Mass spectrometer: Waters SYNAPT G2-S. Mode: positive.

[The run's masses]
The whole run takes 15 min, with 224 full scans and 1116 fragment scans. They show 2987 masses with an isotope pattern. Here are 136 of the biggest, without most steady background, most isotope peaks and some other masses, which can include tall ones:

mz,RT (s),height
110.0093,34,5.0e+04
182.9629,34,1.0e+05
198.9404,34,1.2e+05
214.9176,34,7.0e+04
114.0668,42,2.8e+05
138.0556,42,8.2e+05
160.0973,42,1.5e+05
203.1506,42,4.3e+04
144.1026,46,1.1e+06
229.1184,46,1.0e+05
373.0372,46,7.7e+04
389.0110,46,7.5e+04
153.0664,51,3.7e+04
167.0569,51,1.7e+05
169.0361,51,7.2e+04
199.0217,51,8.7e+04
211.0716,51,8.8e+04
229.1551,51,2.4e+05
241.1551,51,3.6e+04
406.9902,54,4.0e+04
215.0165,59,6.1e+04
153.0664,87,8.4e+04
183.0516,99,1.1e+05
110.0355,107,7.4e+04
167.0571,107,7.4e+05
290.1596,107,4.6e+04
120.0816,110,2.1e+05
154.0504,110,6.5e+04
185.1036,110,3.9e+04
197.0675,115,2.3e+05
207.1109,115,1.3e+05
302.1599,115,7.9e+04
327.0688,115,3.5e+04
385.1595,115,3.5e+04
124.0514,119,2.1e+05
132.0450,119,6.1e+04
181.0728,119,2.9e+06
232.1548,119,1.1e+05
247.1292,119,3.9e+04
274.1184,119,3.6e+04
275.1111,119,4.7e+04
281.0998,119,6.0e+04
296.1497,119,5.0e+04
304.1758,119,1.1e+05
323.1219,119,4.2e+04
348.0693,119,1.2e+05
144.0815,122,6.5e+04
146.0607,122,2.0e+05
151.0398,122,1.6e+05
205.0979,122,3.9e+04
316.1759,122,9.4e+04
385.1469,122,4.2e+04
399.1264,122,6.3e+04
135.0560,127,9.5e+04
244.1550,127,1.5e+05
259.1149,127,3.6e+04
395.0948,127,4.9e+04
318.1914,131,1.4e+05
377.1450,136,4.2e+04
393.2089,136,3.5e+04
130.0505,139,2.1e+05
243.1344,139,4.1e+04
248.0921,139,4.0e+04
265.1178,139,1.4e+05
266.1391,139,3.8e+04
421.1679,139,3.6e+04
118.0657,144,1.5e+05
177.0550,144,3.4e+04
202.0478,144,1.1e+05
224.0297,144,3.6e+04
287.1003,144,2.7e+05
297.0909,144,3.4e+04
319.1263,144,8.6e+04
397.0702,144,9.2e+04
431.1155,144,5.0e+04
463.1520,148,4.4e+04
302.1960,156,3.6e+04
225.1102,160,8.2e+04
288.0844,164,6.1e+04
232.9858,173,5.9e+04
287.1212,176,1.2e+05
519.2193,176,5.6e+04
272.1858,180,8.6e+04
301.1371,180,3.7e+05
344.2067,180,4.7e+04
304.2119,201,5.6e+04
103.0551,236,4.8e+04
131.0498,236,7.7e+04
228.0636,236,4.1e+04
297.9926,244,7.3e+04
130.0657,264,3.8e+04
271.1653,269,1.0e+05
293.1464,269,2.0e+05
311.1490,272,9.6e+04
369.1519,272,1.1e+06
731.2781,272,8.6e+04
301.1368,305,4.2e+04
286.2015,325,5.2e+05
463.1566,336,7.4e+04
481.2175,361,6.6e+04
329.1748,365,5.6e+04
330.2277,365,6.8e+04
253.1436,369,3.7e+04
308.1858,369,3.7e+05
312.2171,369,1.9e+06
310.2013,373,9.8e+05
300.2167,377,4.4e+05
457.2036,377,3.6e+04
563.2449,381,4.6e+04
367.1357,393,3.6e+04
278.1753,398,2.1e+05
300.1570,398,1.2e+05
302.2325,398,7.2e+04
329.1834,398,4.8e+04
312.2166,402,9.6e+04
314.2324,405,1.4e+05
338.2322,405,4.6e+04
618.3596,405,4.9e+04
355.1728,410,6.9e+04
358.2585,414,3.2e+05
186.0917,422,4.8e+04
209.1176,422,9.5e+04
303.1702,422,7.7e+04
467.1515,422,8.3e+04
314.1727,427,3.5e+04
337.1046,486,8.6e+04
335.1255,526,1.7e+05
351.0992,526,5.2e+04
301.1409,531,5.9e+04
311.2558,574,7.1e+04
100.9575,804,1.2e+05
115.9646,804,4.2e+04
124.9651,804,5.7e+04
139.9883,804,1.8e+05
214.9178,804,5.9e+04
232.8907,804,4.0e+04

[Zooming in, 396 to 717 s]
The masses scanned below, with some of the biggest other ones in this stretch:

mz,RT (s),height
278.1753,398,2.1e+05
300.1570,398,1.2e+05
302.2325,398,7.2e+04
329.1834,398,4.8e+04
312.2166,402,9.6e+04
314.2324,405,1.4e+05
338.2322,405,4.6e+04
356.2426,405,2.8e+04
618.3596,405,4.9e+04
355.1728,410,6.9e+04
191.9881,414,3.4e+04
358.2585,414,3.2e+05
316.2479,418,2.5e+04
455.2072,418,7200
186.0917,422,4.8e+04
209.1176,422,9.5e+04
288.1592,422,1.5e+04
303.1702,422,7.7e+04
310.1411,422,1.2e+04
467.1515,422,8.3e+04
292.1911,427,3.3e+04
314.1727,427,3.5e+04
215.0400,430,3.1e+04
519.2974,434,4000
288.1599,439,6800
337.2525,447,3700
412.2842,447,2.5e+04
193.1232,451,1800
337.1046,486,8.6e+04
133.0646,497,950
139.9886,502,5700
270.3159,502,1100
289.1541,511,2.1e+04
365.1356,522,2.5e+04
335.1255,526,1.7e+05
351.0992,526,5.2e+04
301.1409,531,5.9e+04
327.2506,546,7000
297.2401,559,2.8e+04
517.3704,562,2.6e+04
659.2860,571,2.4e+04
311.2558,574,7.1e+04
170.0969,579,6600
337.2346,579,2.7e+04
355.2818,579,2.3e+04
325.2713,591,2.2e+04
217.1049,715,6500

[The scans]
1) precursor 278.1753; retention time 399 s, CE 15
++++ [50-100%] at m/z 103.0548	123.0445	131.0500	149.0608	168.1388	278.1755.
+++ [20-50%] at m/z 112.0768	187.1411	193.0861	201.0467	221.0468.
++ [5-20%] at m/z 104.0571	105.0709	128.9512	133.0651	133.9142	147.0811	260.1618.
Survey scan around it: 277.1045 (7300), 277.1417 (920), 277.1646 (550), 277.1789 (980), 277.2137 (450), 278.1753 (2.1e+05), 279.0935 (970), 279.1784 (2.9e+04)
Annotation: Likely formula C16H23NO3 ([M+H]+, ion C16H24NO3+). Estimated probability 0.78.
Peaks:
  m/z 103.0548 C8H7+ (loss of C8H17NO3)
  m/z 105.0709 C8H9+ (loss of C8H15NO3)
  m/z 112.0768 C6H10NO+ (loss of C10H14O2)
  m/z 123.0445 C7H7O2+ (loss of C9H17NO)
  m/z 131.0500 C9H7O+ (loss of C7H17NO2)
  m/z 133.0651 C9H9O+ (loss of C7H15NO2)
  m/z 147.0811 C10H11O+ (loss of C6H13NO2)
  m/z 149.0608 C9H9O2+ (loss of C7H15NO)
  m/z 168.1388 C10H18NO+ (loss of C6H6O2)
  m/z 193.0861 C11H13O3+ (loss of C5H11N)
  m/z 278.1755 C16H24NO3+ (precursor)
Candidates for C16H23NO3 [M+H]+, with the chance of each:
  0.26 O=C(CCCCc1ccc(O)c(O)c1)N1CCCCC1
  0.74 none of these

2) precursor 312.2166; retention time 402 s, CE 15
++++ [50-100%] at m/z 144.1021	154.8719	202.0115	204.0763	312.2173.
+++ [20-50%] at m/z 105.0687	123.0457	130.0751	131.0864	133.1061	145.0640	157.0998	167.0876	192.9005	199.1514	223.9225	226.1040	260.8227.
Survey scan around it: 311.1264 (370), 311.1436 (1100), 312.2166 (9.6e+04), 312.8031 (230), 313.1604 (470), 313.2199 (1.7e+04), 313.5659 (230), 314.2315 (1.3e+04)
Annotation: Ion formula probably C17H30NO4+. This scan alone may not settle the call. Some main peaks are unassigned, so the spectrum may be mixed.

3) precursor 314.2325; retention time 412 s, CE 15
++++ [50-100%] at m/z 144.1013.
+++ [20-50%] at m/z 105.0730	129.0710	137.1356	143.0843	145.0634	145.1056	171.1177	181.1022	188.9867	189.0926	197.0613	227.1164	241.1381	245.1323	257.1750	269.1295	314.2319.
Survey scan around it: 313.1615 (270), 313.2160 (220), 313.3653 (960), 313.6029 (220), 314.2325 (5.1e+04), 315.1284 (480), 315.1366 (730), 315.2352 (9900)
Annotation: Ion formula probably C17H32NO4+. This scan alone may not settle the call. Some main peaks are unassigned, so the spectrum may be mixed.

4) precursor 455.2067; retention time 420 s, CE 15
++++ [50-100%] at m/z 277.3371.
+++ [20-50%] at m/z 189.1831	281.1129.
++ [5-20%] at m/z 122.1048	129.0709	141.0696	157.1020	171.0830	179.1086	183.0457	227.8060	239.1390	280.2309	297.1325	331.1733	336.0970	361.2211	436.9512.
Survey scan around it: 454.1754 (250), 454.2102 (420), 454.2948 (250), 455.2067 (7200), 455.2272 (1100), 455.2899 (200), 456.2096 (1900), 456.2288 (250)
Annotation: Low-mass fragments fit 157.1020 C12H13+, 129.0709 C10H9+.

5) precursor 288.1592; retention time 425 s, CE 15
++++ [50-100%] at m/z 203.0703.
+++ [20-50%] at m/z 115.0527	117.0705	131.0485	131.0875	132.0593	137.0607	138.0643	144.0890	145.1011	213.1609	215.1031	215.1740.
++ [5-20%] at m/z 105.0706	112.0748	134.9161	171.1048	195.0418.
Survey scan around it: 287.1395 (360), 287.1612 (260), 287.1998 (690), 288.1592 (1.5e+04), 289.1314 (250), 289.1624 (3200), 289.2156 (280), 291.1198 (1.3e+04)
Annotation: Composition C17H22NO3+; not identified further. Some main peaks are unassigned, so the spectrum may be mixed.

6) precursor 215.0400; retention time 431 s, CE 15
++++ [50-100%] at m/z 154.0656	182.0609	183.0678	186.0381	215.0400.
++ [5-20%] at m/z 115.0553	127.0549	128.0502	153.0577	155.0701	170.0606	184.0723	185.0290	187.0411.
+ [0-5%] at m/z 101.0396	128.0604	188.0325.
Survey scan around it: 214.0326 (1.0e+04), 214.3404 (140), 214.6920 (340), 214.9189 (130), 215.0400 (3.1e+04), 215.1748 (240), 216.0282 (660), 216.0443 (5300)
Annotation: Low-mass fragments fit 128.0502 C9H6N+.

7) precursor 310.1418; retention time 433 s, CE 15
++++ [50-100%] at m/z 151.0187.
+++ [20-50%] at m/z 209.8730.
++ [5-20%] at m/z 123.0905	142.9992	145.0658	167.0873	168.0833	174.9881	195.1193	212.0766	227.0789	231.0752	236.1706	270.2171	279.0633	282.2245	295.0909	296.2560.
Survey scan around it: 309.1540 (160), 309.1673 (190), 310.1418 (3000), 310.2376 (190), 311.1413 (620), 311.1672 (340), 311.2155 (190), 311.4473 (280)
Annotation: [M+Na]+ of C17H21NO3; a weak lead is Feruperin, COc1cc(C=CC=CC(=O)N2CCCCC2)ccc1O or something close to it. This ion alone may not settle the call. Estimated probability 0.61.
Peaks:
  m/z 145.0658 C10H9O+ (loss of C7H12NNaO2)

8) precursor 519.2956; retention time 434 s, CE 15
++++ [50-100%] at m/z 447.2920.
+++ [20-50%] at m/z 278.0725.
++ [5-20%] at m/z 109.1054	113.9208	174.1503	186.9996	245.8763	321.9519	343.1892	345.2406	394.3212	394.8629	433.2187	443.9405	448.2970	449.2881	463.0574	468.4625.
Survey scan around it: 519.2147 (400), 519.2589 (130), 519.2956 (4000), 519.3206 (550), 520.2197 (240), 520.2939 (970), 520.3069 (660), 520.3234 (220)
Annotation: Ion formula probably C27H44NaO8+. This scan alone may not settle the call.

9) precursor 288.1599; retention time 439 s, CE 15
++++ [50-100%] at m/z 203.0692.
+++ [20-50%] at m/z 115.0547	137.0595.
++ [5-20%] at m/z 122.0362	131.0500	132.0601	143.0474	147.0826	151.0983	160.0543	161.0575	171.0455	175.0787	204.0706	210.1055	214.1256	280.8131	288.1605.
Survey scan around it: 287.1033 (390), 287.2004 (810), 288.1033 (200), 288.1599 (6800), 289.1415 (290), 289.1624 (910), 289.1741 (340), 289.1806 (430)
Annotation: Composition C17H22NO3+; not identified further. Estimated probability 1.00. Class: Phenols.
Peaks:
  m/z 115.0547 C9H7+ (loss of C8H15NO3)
  m/z 131.0500 C9H7O+ (loss of C8H15NO2)
  m/z 137.0595 C8H9O2+ (loss of C9H13NO)
  m/z 171.0455 C11H7O2+ (loss of C6H15NO)
  m/z 203.0692 C12H11O3+ (loss of C5H11N)
  m/z 288.1605 C17H22NO3+ (precursor)

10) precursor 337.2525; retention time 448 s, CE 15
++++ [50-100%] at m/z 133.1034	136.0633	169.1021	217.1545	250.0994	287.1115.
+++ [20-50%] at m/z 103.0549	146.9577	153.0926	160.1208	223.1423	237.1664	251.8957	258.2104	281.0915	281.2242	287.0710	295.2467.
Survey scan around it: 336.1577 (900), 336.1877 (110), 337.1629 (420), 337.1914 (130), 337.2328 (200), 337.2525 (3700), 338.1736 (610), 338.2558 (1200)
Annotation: Ion formula probably C24H33O+. This ion alone may not settle the call. Some main peaks are unassigned, so the spectrum may be mixed.

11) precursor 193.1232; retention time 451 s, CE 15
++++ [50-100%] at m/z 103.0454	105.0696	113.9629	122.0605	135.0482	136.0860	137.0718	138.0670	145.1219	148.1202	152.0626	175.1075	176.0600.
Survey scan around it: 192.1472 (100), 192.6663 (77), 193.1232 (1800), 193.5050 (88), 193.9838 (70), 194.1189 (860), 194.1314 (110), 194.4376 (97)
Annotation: Ion formula probably C12H17O2+. Possibly formed in the source. Some main peaks are unassigned, so the spectrum may be mixed.

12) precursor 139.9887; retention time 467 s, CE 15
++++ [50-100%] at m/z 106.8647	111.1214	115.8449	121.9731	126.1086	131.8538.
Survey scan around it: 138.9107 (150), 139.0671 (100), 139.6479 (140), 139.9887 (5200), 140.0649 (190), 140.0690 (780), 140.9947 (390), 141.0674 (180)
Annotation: Reads as inorganic or metal-containing ion. This scan alone may not settle the call. Estimated probability 0.78.

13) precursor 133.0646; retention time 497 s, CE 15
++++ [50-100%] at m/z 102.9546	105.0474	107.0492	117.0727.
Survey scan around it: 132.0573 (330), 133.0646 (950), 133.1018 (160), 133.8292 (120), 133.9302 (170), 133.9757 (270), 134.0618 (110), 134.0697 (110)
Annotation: Ion formula probably C9H9O+. The spectrum may be mixed.

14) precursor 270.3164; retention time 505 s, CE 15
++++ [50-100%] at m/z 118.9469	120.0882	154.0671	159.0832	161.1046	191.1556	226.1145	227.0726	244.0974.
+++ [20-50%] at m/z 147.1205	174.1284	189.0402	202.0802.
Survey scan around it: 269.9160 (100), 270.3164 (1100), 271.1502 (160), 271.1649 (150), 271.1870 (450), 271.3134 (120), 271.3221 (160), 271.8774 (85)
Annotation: Ion formula probably C18H40N+. This scan alone may not settle the call. Some main peaks are unassigned, so the spectrum may be mixed. The spectrum may be mixed.

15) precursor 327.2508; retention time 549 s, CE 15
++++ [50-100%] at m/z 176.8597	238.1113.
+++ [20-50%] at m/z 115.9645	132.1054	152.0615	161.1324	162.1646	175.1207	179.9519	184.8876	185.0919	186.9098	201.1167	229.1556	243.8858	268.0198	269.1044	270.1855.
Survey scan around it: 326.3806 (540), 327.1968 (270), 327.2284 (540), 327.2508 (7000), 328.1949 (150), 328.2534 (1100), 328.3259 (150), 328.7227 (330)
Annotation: Not annotated.

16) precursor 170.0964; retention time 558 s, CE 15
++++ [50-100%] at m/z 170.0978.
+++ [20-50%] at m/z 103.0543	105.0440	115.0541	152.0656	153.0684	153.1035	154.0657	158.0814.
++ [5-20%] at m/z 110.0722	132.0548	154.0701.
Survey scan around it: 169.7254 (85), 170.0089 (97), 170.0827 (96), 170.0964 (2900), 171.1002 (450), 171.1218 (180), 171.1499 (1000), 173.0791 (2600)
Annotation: Ion formula probably C12H12N+.

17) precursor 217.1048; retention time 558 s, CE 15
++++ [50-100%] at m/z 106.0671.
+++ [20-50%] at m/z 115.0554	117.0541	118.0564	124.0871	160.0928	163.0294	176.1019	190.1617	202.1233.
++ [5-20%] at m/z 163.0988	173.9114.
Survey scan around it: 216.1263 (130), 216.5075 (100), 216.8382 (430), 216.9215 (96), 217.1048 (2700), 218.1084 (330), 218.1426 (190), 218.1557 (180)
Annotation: Low-mass fragments fit 117.0541 C5H9O3+, 115.0554 C9H7+.

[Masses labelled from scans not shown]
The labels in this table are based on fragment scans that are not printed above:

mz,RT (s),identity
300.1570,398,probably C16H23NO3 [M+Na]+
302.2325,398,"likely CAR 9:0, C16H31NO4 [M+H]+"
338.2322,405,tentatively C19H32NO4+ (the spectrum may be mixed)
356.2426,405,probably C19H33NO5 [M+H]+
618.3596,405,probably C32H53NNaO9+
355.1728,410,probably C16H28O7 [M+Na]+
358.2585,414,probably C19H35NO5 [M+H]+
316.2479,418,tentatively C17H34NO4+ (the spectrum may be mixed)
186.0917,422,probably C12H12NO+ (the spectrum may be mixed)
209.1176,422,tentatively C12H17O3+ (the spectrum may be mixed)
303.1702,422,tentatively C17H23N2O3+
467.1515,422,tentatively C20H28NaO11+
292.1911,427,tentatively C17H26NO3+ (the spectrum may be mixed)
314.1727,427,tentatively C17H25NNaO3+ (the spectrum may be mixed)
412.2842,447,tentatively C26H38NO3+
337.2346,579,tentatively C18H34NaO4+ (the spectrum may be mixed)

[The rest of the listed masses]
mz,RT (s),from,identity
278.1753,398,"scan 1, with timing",probably [M+H]+ of the molecule that gives 300.1570 (C16H23NO3)
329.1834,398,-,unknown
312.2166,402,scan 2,tentatively C17H30NO4+ (the spectrum may be mixed)
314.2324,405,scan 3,tentatively C17H32NO4+ (the spectrum may be mixed)
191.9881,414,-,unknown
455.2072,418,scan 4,unknown
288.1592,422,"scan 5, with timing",probably [M+H]+ of the molecule that gives 310.1411 (tentatively Feruperin or an isomer)
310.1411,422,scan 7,"tentatively Feruperin or an isomer, C17H21NO3 [M+Na]+"
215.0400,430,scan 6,unknown
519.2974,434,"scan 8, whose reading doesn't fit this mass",unknown
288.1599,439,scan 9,C17H22NO3+
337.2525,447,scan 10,tentatively C24H33O+ (the spectrum may be mixed)
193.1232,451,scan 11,tentatively C12H17O2+ (the spectrum may be mixed)
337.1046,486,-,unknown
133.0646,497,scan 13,tentatively C9H9O+ (the spectrum may be mixed)
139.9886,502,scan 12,probably an inorganic or metal-containing ion
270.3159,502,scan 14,tentatively C18H40N+ (the spectrum may be mixed)
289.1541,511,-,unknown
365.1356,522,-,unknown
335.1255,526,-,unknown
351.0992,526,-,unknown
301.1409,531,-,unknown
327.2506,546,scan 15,unknown
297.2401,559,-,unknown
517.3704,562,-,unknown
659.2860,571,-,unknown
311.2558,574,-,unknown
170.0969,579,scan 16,tentatively C12H12N+
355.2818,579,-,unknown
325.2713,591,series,"probably an ethoxylated polymer, in a series with steps of C2H4O"
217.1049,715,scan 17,unknown

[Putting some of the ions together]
- At 398 s, 2 masses probably come from one molecule, C16H23NO3: 300.1570 [M+Na]+ and 278.1753 [M+H]+.
- At 422 s, 2 masses probably come from one molecule, tentatively Feruperin or an isomer (C17H21NO3): 310.1411 [M+Na]+ and 288.1592 [M+H]+.